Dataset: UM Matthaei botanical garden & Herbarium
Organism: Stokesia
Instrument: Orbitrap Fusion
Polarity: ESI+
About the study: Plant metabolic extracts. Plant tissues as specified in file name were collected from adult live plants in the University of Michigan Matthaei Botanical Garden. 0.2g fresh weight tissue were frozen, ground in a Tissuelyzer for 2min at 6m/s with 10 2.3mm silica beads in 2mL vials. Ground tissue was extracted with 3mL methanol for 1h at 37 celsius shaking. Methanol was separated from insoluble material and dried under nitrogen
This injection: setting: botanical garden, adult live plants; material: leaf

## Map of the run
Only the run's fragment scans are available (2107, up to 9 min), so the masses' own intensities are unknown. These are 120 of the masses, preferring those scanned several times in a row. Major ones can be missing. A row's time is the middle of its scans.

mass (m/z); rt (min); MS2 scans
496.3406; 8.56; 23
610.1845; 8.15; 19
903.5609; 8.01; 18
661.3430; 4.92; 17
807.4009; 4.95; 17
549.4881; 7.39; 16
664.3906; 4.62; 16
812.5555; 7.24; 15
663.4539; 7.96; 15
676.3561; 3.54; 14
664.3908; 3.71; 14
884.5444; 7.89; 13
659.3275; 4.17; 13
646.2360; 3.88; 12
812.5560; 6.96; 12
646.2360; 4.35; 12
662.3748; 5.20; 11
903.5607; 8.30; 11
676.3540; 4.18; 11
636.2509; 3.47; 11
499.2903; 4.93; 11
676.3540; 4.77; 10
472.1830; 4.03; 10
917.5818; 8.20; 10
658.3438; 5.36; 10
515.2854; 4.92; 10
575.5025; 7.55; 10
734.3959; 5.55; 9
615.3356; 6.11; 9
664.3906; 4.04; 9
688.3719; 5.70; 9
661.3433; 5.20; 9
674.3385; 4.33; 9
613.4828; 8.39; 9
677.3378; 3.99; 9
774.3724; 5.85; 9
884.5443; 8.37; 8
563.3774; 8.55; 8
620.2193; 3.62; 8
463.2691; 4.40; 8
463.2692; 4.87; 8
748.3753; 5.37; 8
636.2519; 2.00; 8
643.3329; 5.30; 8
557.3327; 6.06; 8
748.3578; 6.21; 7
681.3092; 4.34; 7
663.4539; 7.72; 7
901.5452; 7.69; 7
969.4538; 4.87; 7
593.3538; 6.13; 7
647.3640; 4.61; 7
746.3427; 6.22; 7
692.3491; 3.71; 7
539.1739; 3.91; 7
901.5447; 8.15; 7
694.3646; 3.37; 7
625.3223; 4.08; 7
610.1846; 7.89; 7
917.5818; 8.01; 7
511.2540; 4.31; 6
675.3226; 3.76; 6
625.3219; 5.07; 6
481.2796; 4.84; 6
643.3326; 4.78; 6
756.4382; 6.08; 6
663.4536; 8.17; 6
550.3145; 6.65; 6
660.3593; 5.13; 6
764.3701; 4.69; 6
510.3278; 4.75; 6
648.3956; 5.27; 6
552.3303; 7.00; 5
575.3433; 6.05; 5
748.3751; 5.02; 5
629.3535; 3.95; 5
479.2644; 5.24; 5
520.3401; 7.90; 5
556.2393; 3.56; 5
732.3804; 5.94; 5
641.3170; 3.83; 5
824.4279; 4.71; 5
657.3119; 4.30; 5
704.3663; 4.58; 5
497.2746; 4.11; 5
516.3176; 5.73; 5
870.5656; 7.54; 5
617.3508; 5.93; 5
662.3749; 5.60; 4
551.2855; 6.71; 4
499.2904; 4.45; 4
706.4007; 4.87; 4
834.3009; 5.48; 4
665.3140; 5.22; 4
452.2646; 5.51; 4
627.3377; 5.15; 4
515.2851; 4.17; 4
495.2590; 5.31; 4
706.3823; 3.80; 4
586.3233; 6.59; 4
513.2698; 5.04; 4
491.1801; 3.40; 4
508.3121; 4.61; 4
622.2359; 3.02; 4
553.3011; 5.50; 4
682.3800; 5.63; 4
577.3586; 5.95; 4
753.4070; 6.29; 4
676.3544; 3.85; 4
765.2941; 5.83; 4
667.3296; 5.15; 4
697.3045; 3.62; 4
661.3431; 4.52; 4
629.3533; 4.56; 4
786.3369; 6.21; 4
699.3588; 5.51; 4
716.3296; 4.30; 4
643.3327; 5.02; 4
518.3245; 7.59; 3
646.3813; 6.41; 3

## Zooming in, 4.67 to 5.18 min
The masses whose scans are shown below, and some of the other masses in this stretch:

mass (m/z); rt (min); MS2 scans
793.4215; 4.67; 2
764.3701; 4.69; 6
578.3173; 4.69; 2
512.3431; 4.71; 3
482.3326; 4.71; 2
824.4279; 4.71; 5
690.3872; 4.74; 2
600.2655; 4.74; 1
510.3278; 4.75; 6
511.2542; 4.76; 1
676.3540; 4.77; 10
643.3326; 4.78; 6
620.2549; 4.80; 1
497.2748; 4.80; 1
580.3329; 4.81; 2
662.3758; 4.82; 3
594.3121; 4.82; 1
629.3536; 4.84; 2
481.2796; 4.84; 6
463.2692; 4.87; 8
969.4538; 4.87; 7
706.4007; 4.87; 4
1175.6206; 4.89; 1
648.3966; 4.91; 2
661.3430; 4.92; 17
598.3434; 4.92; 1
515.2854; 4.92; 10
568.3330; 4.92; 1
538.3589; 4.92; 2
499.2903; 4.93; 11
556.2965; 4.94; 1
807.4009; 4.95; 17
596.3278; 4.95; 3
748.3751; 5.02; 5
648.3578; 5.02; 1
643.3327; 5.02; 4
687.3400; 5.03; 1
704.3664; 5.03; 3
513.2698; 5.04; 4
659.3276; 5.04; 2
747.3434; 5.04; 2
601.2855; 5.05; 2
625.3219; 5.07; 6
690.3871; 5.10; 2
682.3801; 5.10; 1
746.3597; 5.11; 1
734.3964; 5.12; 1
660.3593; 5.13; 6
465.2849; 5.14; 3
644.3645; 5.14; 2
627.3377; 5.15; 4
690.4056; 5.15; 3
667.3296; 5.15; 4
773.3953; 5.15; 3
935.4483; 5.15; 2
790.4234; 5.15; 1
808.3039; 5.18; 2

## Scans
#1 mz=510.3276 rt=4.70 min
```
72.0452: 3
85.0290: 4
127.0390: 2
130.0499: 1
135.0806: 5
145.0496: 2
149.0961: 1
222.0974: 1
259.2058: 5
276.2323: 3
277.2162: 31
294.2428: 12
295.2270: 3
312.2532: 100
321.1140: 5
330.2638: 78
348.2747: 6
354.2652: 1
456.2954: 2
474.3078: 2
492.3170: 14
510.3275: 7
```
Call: C24H48NO10+; most likely C24H47NO10 as [M+H]+. No structure assigned. Estimated probability 0.98.
Peak formulas, by exact mass:
- 85.0290 = C4H5O2+
- 135.0806 = C9H11O+
- 259.2058 = C18H27O+
- 277.2162 = C18H29O2+
- 312.2532 = C18H34NO3+
- 330.2638 = C18H36NO4+
- 348.2747 = C18H38NO5+
- 492.3170 = C24H46NO9+ (loss of H2O)
- 510.3275 = C24H48NO10+ precursor

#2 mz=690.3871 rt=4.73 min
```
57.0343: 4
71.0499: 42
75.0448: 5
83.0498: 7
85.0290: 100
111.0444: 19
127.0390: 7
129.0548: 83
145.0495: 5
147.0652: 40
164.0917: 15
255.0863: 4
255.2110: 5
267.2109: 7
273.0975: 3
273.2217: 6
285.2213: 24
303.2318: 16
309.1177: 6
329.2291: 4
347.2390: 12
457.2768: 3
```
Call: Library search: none. Ranked ion formulas (unconfirmed): C37H56NO11+ 0.15. Small ions: 129.0548 C6H9O3+, 127.0390 C6H7O3+, 111.0444 C6H7O2+, 85.0290 C4H5O2+, 83.0498 C5H7O+, 75.0448 C3H7O2+, 71.0499 C4H7O+.

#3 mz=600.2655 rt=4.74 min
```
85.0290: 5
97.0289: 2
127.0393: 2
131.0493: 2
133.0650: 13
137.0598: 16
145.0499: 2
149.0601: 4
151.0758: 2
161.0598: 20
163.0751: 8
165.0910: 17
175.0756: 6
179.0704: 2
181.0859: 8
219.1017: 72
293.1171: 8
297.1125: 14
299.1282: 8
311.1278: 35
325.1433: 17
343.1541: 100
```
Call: C28H42NO13+; most likely C28H38O13 as [M+NH4]+. No structure assigned. Estimated probability 0.99.
Peak formulas, by exact mass:
- 85.0290 = C4H5O2+
- 133.0650 = C9H9O+
- 137.0598 = C8H9O2+
- 149.0601 = C9H9O2+
- 161.0598 = C10H9O2+
- 163.0751 = C10H11O2+
- 165.0910 = C10H13O2+
- 175.0756 = C11H11O2+
- 181.0859 = C10H13O3+
- 219.1017 = C13H15O3+
- 293.1171 = C19H17O3+
- 297.1125 = C18H17O4+
- 299.1282 = C18H19O4+
- 311.1278 = C19H19O4+
- 325.1433 = C20H21O4+
- 343.1541 = C20H23O5+

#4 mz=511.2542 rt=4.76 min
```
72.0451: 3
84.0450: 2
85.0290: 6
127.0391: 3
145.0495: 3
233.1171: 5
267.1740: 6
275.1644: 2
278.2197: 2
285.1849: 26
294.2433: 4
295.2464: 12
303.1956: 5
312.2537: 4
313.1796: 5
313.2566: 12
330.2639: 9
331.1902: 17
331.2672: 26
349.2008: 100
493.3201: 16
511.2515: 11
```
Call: C26H39O10+; most likely C26H38O10 as [M+H]+. No structure assigned. Estimated probability 0.79.
Peak formulas, by exact mass:
- 85.0290 = C4H5O2+
- 233.1171 = C14H17O3+
- 267.1740 = C19H23O+
- 285.1849 = C19H25O2+
- 303.1956 = C19H27O3+
- 313.1796 = C20H25O3+
- 331.1902 = C20H27O4+
- 349.2008 = C20H29O5+
- 511.2515 = C26H39O10+ precursor

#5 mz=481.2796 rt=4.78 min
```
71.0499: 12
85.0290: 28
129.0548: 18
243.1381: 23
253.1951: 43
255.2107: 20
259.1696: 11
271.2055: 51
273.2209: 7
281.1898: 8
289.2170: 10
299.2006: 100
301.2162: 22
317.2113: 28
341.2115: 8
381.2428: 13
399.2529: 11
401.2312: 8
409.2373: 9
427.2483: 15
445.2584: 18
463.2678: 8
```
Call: The ion is C26H41O8+. Estimated probability 1.00.
Peak formulas, by exact mass:
- 71.0499 = C4H7O+
- 85.0290 = C4H5O2+
- 129.0548 = C6H9O3+
- 243.1381 = C16H19O2+
- 253.1951 = C19H25+
- 255.2107 = C19H27+
- 259.1696 = C17H23O2+
- 271.2055 = C19H27O+
- 273.2209 = C19H29O+
- 289.2170 = C19H29O2+
- 299.2006 = C20H27O2+
- 301.2162 = C20H29O2+
- 317.2113 = C20H29O3+
- 381.2428 = C25H33O3+
- 399.2529 = C25H35O4+
- 401.2312 = C24H33O5+
- 409.2373 = C26H33O4+
- 427.2483 = C26H35O5+ (loss of 3 H2O)
- 445.2584 = C26H37O6+ (loss of 2 H2O)
- 463.2678 = C26H39O7+ (loss of H2O)

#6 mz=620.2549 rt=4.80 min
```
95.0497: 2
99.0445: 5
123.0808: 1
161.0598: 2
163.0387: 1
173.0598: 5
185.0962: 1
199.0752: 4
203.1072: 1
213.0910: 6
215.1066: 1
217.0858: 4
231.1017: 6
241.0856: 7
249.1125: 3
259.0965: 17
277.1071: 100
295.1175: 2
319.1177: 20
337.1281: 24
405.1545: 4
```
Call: Ion formula probably C27H42NO15+. This ion alone may not settle the call. Estimated probability 0.78.
Peak formulas, by exact mass:
- 99.0445 = C5H7O2+
- 173.0598 = C11H9O2+
- 199.0752 = C13H11O2+
- 213.0910 = C14H13O2+
- 217.0858 = C13H13O3+
- 231.1017 = C14H15O3+
- 241.0856 = C15H13O3+
- 259.0965 = C15H15O4+
- 277.1071 = C15H17O5+
- 319.1177 = C17H19O6+
- 337.1281 = C17H21O7+

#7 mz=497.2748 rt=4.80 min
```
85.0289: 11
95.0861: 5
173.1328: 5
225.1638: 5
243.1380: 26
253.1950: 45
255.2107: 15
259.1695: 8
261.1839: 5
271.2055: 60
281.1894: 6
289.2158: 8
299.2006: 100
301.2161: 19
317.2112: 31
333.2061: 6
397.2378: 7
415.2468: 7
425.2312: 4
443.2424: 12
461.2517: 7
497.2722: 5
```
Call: C26H41O9+; most likely C26H40O9 as [M+H]+. No structure assigned. Estimated probability 0.74.
Peak formulas, by exact mass:
- 85.0289 = C4H5O2+
- 95.0861 = C7H11+
- 173.1328 = C13H17+
- 225.1638 = C17H21+
- 243.1380 = C16H19O2+
- 253.1950 = C19H25+
- 255.2107 = C19H27+
- 259.1695 = C17H23O2+
- 261.1839 = C17H25O2+
- 271.2055 = C19H27O+
- 289.2158 = C19H29O2+
- 299.2006 = C20H27O2+
- 301.2161 = C20H29O2+
- 317.2112 = C20H29O3+
- 333.2061 = C20H29O4+
- 397.2378 = C25H33O4+
- 415.2468 = C25H35O5+
- 425.2312 = C26H33O5+
- 443.2424 = C26H35O6+ (loss of 3 H2O)
- 461.2517 = C26H37O7+ (loss of 2 H2O)
- 497.2722 = C26H41O9+ precursor

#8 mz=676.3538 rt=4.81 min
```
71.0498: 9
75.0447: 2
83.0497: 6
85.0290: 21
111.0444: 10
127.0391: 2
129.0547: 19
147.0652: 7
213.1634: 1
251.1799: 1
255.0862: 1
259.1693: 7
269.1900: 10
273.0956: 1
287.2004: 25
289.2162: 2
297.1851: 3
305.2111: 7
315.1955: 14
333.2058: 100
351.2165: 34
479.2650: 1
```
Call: C32H54NO14+; most likely C32H50O14 as [M+NH4]+. No structure assigned. Estimated probability 0.99.
Peak formulas, by exact mass:
- 71.0498 = C4H7O+
- 83.0497 = C5H7O+
- 85.0290 = C4H5O2+
- 111.0444 = C6H7O2+
- 129.0547 = C6H9O3+
- 147.0652 = C6H11O4+
- 259.1693 = C17H23O2+
- 269.1900 = C19H25O+
- 287.2004 = C19H27O2+
- 305.2111 = C19H29O3+
- 315.1955 = C20H27O3+
- 333.2058 = C20H29O4+
- 351.2165 = C20H31O5+

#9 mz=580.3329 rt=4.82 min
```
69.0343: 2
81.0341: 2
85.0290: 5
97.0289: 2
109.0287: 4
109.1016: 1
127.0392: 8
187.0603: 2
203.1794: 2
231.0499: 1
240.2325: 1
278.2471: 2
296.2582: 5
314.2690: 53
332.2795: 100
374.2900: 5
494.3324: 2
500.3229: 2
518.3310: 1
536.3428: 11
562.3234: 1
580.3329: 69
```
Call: C27H50NO12+; most likely C27H49NO12 as [M+H]+. No structure assigned. Estimated probability 0.93. Class: Fatty Acyls.
Peak formulas, by exact mass:
- 85.0290 = C4H5O2+
- 109.0287 = C6H5O2+
- 127.0392 = C6H7O3+
- 296.2582 = C18H34NO2+
- 314.2690 = C18H36NO3+
- 332.2795 = C18H38NO4+
- 374.2900 = C20H40NO5+
- 536.3428 = C26H50NO10+ (loss of CO2)
- 580.3329 = C27H50NO12+ precursor

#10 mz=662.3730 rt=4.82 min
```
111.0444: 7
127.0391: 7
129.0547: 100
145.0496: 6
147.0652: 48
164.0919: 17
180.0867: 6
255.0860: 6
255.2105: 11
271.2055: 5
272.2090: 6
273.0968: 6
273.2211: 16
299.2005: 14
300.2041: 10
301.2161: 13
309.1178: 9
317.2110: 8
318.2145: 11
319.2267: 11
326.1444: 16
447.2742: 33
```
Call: Ion formula probably C32H56NO13+. Estimated probability 0.59.
Peak formulas, by exact mass:
- 111.0444 = C6H7O2+
- 127.0391 = C6H7O3+
- 129.0547 = C6H9O3+
- 145.0496 = C6H9O4+
- 147.0652 = C6H11O4+
- 164.0919 = C6H14NO4+
- 180.0867 = C6H14NO5+
- 255.0860 = C12H15O6+
- 255.2105 = C19H27+
- 271.2055 = C19H27O+
- 273.0968 = C12H17O7+
- 273.2211 = C19H29O+
- 299.2005 = C20H27O2+
- 301.2161 = C20H29O2+
- 309.1178 = C12H21O9+
- 317.2110 = C20H29O3+
- 319.2267 = C20H31O3+
- 326.1444 = C12H24NO9+

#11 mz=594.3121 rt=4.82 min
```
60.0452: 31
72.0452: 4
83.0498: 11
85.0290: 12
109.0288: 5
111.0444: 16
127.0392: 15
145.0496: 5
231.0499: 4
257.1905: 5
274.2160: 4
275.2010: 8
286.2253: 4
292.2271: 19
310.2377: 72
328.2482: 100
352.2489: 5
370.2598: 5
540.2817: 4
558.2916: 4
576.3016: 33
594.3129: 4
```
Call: C27H48NO13+; most likely C27H47NO13 as [M+H]+. No structure assigned. Estimated probability 0.95.
Peak formulas, by exact mass:
- 60.0452 = C2H6NO+
- 83.0498 = C5H7O+
- 85.0290 = C4H5O2+
- 109.0288 = C6H5O2+
- 111.0444 = C6H7O2+
- 127.0392 = C6H7O3+
- 145.0496 = C6H9O4+
- 257.1905 = C18H25O+
- 274.2160 = C18H28NO+
- 275.2010 = C18H27O2+
- 292.2271 = C18H30NO2+
- 310.2377 = C18H32NO3+
- 328.2482 = C18H34NO4+
- 352.2489 = C20H34NO4+
- 370.2598 = C20H36NO5+
- 540.2817 = C27H42NO10+ (loss of 3 H2O)
- 558.2916 = C27H44NO11+ (loss of 2 H2O)
- 576.3016 = C27H46NO12+ (loss of H2O)
- 594.3129 = C27H48NO13+ precursor

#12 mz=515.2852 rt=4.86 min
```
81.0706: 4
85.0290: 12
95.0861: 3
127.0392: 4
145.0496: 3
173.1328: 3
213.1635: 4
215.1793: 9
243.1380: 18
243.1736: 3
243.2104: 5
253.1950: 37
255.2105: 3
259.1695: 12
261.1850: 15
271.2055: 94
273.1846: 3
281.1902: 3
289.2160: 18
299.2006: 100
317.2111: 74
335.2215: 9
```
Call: C26H43O10+; most likely C26H42O10 as [M+H]+. No structure assigned. Estimated probability 0.96.
Peak formulas, by exact mass:
- 85.0290 = C4H5O2+
- 215.1793 = C16H23+
- 243.1380 = C16H19O2+
- 243.2104 = C18H27+
- 253.1950 = C19H25+
- 259.1695 = C17H23O2+
- 261.1850 = C17H25O2+
- 271.2055 = C19H27O+
- 289.2160 = C19H29O2+
- 317.2111 = C20H29O3+
- 335.2215 = C20H31O4+

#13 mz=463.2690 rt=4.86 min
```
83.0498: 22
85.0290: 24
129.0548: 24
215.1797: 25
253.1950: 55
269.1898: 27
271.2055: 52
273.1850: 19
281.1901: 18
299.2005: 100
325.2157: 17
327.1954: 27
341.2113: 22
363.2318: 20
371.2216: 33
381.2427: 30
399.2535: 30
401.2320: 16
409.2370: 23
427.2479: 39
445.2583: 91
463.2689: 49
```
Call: The ion is C26H39O7+. Estimated probability 1.00.
Peak formulas, by exact mass:
- 83.0498 = C5H7O+
- 85.0290 = C4H5O2+
- 129.0548 = C6H9O3+
- 215.1797 = C16H23+
- 253.1950 = C19H25+
- 269.1898 = C19H25O+
- 271.2055 = C19H27O+
- 273.1850 = C18H25O2+
- 281.1901 = C20H25O+
- 299.2005 = C20H27O2+
- 325.2157 = C22H29O2+
- 327.1954 = C21H27O3+
- 341.2113 = C22H29O3+
- 363.2318 = C25H31O2+
- 371.2216 = C23H31O4+ (loss of C3H8O3)
- 381.2427 = C25H33O3+
- 399.2535 = C25H35O4+ (loss of CH2O2 + H2O)
- 401.2320 = C24H33O5+ (loss of C2H6O2)
- 409.2370 = C26H33O4+ (loss of 3 H2O)
- 427.2479 = C26H35O5+ (loss of 2 H2O)
- 445.2583 = C26H37O6+ (loss of H2O)
- 463.2689 = C26H39O7+ precursor

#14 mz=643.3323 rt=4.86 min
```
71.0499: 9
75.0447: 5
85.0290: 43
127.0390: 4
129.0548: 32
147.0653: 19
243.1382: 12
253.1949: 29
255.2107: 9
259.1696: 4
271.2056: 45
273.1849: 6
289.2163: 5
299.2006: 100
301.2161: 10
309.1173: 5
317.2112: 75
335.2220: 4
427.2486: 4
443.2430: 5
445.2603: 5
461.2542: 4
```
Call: C32H51O13+; most likely C32H50O13 as [M+H]+. No structure assigned. Estimated probability 0.87.
Peak formulas, by exact mass:
- 71.0499 = C4H7O+
- 75.0447 = C3H7O2+
- 85.0290 = C4H5O2+
- 129.0548 = C6H9O3+
- 147.0653 = C6H11O4+
- 243.1382 = C16H19O2+
- 253.1949 = C19H25+
- 255.2107 = C19H27+
- 259.1696 = C17H23O2+
- 271.2056 = C19H27O+
- 273.1849 = C18H25O2+
- 289.2163 = C19H29O2+
- 299.2006 = C20H27O2+
- 301.2161 = C20H29O2+
- 309.1173 = C12H21O9+
- 317.2112 = C20H29O3+
- 445.2603 = C26H37O6+
- 461.2542 = C26H37O7+

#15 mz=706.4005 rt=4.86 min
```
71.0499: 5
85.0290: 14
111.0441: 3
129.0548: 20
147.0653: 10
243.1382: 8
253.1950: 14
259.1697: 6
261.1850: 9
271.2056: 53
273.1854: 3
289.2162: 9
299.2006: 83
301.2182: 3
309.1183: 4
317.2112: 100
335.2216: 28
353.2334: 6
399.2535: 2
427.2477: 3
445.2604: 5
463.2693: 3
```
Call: C34H60NO14+; most likely C34H56O14 as [M+NH4]+. No structure assigned. Estimated probability 0.90.
Peak formulas, by exact mass:
- 71.0499 = C4H7O+
- 85.0290 = C4H5O2+
- 129.0548 = C6H9O3+
- 147.0653 = C6H11O4+
- 243.1382 = C16H19O2+
- 253.1950 = C19H25+
- 259.1697 = C17H23O2+
- 261.1850 = C17H25O2+
- 271.2056 = C19H27O+
- 289.2162 = C19H29O2+
- 299.2006 = C20H27O2+
- 317.2112 = C20H29O3+
- 335.2216 = C20H31O4+
- 353.2334 = C20H33O5+

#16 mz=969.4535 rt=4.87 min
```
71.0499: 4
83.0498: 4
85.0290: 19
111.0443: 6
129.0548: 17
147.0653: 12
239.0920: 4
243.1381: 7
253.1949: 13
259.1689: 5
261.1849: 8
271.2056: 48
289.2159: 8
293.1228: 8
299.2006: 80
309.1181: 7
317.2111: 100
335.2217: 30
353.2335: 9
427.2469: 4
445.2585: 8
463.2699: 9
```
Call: The ion is C44H73O23+. Estimated probability 0.97.
Peak formulas, by exact mass:
- 85.0290 = C4H5O2+
- 111.0443 = C6H7O2+
- 129.0548 = C6H9O3+
- 147.0653 = C6H11O4+
- 239.0920 = C12H15O5+
- 243.1381 = C16H19O2+
- 253.1949 = C19H25+
- 259.1689 = C17H23O2+
- 261.1849 = C17H25O2+
- 271.2056 = C19H27O+
- 289.2159 = C19H29O2+
- 293.1228 = C12H21O8+
- 299.2006 = C20H27O2+
- 309.1181 = C12H21O9+
- 317.2111 = C20H29O3+
- 335.2217 = C20H31O4+
- 353.2335 = C20H33O5+
- 445.2585 = C26H37O6+
- 463.2699 = C26H39O7+

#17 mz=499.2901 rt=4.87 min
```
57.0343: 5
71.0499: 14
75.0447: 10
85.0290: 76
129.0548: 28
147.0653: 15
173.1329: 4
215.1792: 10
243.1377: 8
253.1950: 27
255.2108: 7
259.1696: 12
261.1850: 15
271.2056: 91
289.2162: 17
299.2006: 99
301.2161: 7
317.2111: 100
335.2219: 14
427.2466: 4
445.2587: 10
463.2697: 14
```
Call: C26H43O9+; most likely C26H42O9 as [M+H]+. No structure assigned. Estimated probability 0.94.
Peak formulas, by exact mass:
- 57.0343 = C3H5O+
- 71.0499 = C4H7O+
- 75.0447 = C3H7O2+
- 85.0290 = C4H5O2+
- 129.0548 = C6H9O3+
- 147.0653 = C6H11O4+
- 215.1792 = C16H23+
- 243.1377 = C16H19O2+
- 253.1950 = C19H25+
- 255.2108 = C19H27+
- 259.1696 = C17H23O2+
- 261.1850 = C17H25O2+
- 271.2056 = C19H27O+
- 289.2162 = C19H29O2+
- 301.2161 = C20H29O2+
- 317.2111 = C20H29O3+
- 335.2219 = C20H31O4+
- 427.2466 = C26H35O5+
- 445.2587 = C26H37O6+ (loss of 3 H2O)
- 463.2697 = C26H39O7+ (loss of 2 H2O)

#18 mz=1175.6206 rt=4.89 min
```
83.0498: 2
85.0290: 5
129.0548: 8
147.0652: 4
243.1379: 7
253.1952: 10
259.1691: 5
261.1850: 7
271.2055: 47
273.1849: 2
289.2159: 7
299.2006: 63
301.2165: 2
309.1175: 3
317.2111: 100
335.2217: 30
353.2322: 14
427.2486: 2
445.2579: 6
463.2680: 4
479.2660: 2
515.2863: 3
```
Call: Ion formula probably C58H95O24+. Estimated probability 0.54.
Peak formulas, by exact mass:
- 85.0290 = C4H5O2+
- 129.0548 = C6H9O3+
- 147.0652 = C6H11O4+
- 243.1379 = C16H19O2+
- 253.1952 = C19H25+
- 259.1691 = C17H23O2+
- 261.1850 = C17H25O2+
- 271.2055 = C19H27O+
- 289.2159 = C19H29O2+
- 299.2006 = C20H27O2+
- 317.2111 = C20H29O3+
- 335.2217 = C20H31O4+
- 353.2322 = C20H33O5+
- 445.2579 = C26H37O6+
- 463.2680 = C26H39O7+

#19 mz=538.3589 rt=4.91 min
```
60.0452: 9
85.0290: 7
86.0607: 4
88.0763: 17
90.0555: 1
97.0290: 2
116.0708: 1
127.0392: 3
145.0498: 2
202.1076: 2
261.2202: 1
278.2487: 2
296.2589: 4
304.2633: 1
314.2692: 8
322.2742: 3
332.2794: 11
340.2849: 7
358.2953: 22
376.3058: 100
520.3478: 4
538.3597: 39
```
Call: C26H52NO10+; most likely C26H51NO10 as [M+H]+. No structure assigned. Estimated probability 0.88.
Peak formulas, by exact mass:
- 60.0452 = C2H6NO+
- 85.0290 = C4H5O2+
- 88.0763 = C4H10NO+
- 296.2589 = C18H34NO2+
- 314.2692 = C18H36NO3+
- 332.2794 = C18H38NO4+
- 340.2849 = C20H38NO3+
- 358.2953 = C20H40NO4+
- 376.3058 = C20H42NO5+
- 520.3478 = C26H50NO9+ (loss of H2O)
- 538.3597 = C26H52NO10+ precursor

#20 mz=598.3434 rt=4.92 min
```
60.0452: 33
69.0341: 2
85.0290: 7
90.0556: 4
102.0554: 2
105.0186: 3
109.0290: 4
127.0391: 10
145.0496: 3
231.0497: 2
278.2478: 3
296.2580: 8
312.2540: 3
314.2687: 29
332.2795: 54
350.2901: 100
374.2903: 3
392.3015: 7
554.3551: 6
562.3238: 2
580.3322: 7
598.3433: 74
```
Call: Ion formula probably C27H52NO13+. Estimated probability 0.89.
Peak formulas, by exact mass:
- 60.0452 = C2H6NO+
- 85.0290 = C4H5O2+
- 109.0290 = C6H5O2+
- 127.0391 = C6H7O3+
- 296.2580 = C18H34NO2+
- 314.2687 = C18H36NO3+
- 332.2795 = C18H38NO4+
- 350.2901 = C18H40NO5+
- 392.3015 = C20H42NO6+
- 554.3551 = C26H52NO11+ (loss of CO2)
- 580.3322 = C27H50NO12+ (loss of H2O)
- 598.3433 = C27H52NO13+ precursor

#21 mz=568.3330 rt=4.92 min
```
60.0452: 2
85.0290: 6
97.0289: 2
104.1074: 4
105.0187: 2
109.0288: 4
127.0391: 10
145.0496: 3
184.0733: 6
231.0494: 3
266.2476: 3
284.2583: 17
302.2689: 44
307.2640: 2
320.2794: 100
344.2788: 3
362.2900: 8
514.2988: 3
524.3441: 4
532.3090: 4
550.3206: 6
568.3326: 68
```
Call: C26H50NO12+; most likely C26H49NO12 as [M+H]+. No structure assigned. Estimated probability 0.97.
Peak formulas, by exact mass:
- 85.0290 = C4H5O2+
- 104.1074 = C5H14NO+
- 109.0288 = C6H5O2+
- 127.0391 = C6H7O3+
- 284.2583 = C17H34NO2+
- 302.2689 = C17H36NO3+
- 320.2794 = C17H38NO4+
- 362.2900 = C19H40NO5+
- 524.3441 = C25H50NO10+ (loss of CO2)
- 550.3206 = C26H48NO11+ (loss of H2O)
- 568.3326 = C26H50NO12+ precursor

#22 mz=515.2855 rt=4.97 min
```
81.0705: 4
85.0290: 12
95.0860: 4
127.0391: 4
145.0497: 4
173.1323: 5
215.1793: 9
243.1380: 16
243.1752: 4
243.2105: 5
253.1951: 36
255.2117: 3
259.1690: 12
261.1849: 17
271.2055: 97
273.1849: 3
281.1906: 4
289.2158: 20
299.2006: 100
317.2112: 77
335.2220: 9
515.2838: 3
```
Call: C26H43O10+; most likely C26H42O10 as [M+H]+. No structure assigned. Estimated probability 0.96.
Peak formulas, by exact mass:
- 85.0290 = C4H5O2+
- 127.0391 = C6H7O3+
- 173.1323 = C13H17+
- 215.1793 = C16H23+
- 243.1380 = C16H19O2+
- 243.2105 = C18H27+
- 253.1951 = C19H25+
- 259.1690 = C17H23O2+
- 261.1849 = C17H25O2+
- 271.2055 = C19H27O+
- 289.2158 = C19H29O2+
- 317.2112 = C20H29O3+
- 335.2220 = C20H31O4+
- 515.2838 = C26H43O10+ precursor

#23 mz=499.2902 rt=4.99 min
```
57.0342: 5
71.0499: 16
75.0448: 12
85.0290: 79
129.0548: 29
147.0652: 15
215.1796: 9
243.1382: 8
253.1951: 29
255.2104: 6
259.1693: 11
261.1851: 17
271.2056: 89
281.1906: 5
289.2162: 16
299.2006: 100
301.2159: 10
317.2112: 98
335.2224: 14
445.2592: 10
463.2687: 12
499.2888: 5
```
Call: C26H43O9+; most likely C26H42O9 as [M+H]+. No structure assigned. Estimated probability 0.94.
Peak formulas, by exact mass:
- 57.0342 = C3H5O+
- 71.0499 = C4H7O+
- 75.0448 = C3H7O2+
- 85.0290 = C4H5O2+
- 129.0548 = C6H9O3+
- 147.0652 = C6H11O4+
- 215.1796 = C16H23+
- 243.1382 = C16H19O2+
- 253.1951 = C19H25+
- 255.2104 = C19H27+
- 259.1693 = C17H23O2+
- 261.1851 = C17H25O2+
- 271.2056 = C19H27O+
- 289.2162 = C19H29O2+
- 301.2159 = C20H29O2+
- 317.2112 = C20H29O3+
- 335.2224 = C20H31O4+
- 445.2592 = C26H37O6+ (loss of 3 H2O)
- 463.2687 = C26H39O7+ (loss of 2 H2O)
- 499.2888 = C26H43O9+ precursor

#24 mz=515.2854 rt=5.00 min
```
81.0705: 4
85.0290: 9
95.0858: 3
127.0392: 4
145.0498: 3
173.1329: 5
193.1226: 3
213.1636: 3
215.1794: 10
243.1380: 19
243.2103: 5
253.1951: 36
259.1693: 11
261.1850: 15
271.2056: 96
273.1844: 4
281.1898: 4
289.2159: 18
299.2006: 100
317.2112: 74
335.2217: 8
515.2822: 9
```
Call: C26H43O10+; most likely C26H42O10 as [M+H]+. No structure assigned. Estimated probability 0.96.
Peak formulas, by exact mass:
- 81.0705 = C6H9+
- 85.0290 = C4H5O2+
- 173.1329 = C13H17+
- 215.1794 = C16H23+
- 243.1380 = C16H19O2+
- 243.2103 = C18H27+
- 253.1951 = C19H25+
- 259.1693 = C17H23O2+
- 261.1850 = C17H25O2+
- 271.2056 = C19H27O+
- 289.2159 = C19H29O2+
- 317.2112 = C20H29O3+
- 335.2217 = C20H31O4+
- 515.2822 = C26H43O10+ precursor

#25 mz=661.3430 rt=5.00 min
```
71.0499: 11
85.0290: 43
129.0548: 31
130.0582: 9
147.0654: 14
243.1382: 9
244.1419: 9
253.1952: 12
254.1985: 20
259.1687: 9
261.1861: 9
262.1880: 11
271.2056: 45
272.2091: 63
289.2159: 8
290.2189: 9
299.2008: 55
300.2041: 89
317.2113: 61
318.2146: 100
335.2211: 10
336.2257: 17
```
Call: Ion formula probably C32H53O14+. Much of the strong signal is not assigned to this ion.

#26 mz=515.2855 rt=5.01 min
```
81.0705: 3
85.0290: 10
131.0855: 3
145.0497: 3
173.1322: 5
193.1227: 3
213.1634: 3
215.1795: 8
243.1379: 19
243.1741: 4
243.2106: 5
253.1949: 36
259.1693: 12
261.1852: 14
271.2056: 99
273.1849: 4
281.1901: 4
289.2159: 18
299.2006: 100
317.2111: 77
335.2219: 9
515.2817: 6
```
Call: C26H43O10+; most likely C26H42O10 as [M+H]+. No structure assigned. Estimated probability 0.96.
Peak formulas, by exact mass:
- 85.0290 = C4H5O2+
- 173.1322 = C13H17+
- 215.1795 = C16H23+
- 243.1379 = C16H19O2+
- 243.2106 = C18H27+
- 253.1949 = C19H25+
- 259.1693 = C17H23O2+
- 261.1852 = C17H25O2+
- 271.2056 = C19H27O+
- 289.2159 = C19H29O2+
- 317.2111 = C20H29O3+
- 335.2219 = C20H31O4+
- 515.2817 = C26H43O10+ precursor

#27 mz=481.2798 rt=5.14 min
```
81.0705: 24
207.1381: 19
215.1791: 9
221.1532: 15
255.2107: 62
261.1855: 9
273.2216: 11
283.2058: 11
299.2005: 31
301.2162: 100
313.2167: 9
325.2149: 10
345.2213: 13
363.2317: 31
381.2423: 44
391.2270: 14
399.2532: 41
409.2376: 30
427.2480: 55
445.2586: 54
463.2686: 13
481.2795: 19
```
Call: The ion is C26H41O8+. Estimated probability 0.98.
Peak formulas, by exact mass:
- 81.0705 = C6H9+
- 207.1381 = C13H19O2+
- 215.1791 = C16H23+
- 221.1532 = C14H21O2+
- 255.2107 = C19H27+
- 261.1855 = C17H25O2+
- 273.2216 = C19H29O+
- 283.2058 = C20H27O+
- 299.2005 = C20H27O2+
- 301.2162 = C20H29O2+
- 313.2167 = C21H29O2+
- 345.2213 = C25H29O+
- 363.2317 = C25H31O2+
- 381.2423 = C25H33O3+
- 391.2270 = C26H31O3+
- 399.2532 = C25H35O4+
- 409.2376 = C26H33O4+
- 427.2480 = C26H35O5+ (loss of 3 H2O)
- 445.2586 = C26H37O6+ (loss of 2 H2O)
- 463.2686 = C26H39O7+ (loss of H2O)
- 481.2795 = C26H41O8+ precursor

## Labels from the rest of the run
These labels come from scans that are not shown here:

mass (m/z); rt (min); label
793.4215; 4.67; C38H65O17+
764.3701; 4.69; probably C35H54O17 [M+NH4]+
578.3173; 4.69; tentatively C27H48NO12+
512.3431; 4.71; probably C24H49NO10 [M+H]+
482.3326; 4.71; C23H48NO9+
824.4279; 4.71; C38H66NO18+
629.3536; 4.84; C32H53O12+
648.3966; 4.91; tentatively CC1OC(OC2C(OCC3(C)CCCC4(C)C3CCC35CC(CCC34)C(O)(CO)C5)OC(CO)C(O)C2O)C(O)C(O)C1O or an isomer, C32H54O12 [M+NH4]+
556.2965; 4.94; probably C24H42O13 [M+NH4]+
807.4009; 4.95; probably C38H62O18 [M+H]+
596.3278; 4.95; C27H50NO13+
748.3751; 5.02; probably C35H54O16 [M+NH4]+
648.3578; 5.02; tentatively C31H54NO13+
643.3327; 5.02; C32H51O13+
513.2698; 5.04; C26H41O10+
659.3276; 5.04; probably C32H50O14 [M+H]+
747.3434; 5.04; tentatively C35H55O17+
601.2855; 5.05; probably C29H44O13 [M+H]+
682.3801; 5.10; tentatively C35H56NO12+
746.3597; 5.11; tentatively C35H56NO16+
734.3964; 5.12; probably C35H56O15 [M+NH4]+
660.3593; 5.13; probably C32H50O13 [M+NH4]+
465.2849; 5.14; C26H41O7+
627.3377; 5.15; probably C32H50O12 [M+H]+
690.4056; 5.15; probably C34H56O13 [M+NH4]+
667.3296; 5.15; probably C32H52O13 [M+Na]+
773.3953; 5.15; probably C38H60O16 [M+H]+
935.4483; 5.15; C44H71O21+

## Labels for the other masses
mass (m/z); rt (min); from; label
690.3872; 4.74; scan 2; unlabelled
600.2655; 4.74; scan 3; probably C28H38O13 [M+NH4]+
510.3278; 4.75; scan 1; probably C24H47NO10 [M+H]+
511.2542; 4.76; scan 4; probably C26H38O10 [M+H]+
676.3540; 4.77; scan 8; probably C32H50O14 [M+NH4]+
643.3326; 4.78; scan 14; probably C32H50O13 [M+H]+
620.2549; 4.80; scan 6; tentatively C27H42NO15+
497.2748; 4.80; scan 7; probably C26H40O9 [M+H]+
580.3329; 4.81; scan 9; probably C27H49NO12 [M+H]+
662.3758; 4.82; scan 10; tentatively C32H56NO13+
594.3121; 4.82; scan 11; probably C27H47NO13 [M+H]+
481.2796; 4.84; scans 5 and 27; C26H41O8+
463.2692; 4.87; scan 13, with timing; probably [M+H-2H2O]+ of the molecule that gives 499.2903 (C26H42O9)
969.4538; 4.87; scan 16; C44H73O23+
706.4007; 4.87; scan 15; probably C34H56O14 [M+NH4]+
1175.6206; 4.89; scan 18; tentatively C58H95O24+
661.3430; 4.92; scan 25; tentatively C32H53O14+ (the spectrum may be mixed)
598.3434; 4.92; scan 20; tentatively C27H52NO13+
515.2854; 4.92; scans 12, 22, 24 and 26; probably C26H42O10 [M+H]+
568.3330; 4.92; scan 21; probably C26H49NO12 [M+H]+
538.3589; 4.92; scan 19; probably C26H51NO10 [M+H]+
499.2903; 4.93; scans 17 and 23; probably C26H42O9 [M+H]+
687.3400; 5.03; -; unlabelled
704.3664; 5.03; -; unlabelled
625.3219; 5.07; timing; probably [M+H-H2O]+ of the molecule that gives 660.3593 (C32H50O13)
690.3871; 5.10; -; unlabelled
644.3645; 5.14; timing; probably [M+NH4]+ of the molecule that gives 627.3377 (C32H50O12)
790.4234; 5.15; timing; probably [M+NH4]+ of the molecule that gives 773.3953 (C38H60O16)
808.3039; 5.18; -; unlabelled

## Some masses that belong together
- At 4.93 min, 2 masses probably come from one molecule, C26H42O9: 499.2903 [M+H]+ and 463.2692 [M+H-2H2O]+.
- At 5.13 min, 2 masses probably come from one molecule, C32H50O13: 660.3593 [M+NH4]+ and 625.3219 [M+H-H2O]+.
- At 5.15 min, 2 masses probably come from one molecule, C32H50O12: 627.3377 [M+H]+ and 644.3645 [M+NH4]+.
- At 5.15 min, 2 masses probably come from one molecule, C38H60O16: 773.3953 [M+H]+ and 790.4234 [M+NH4]+.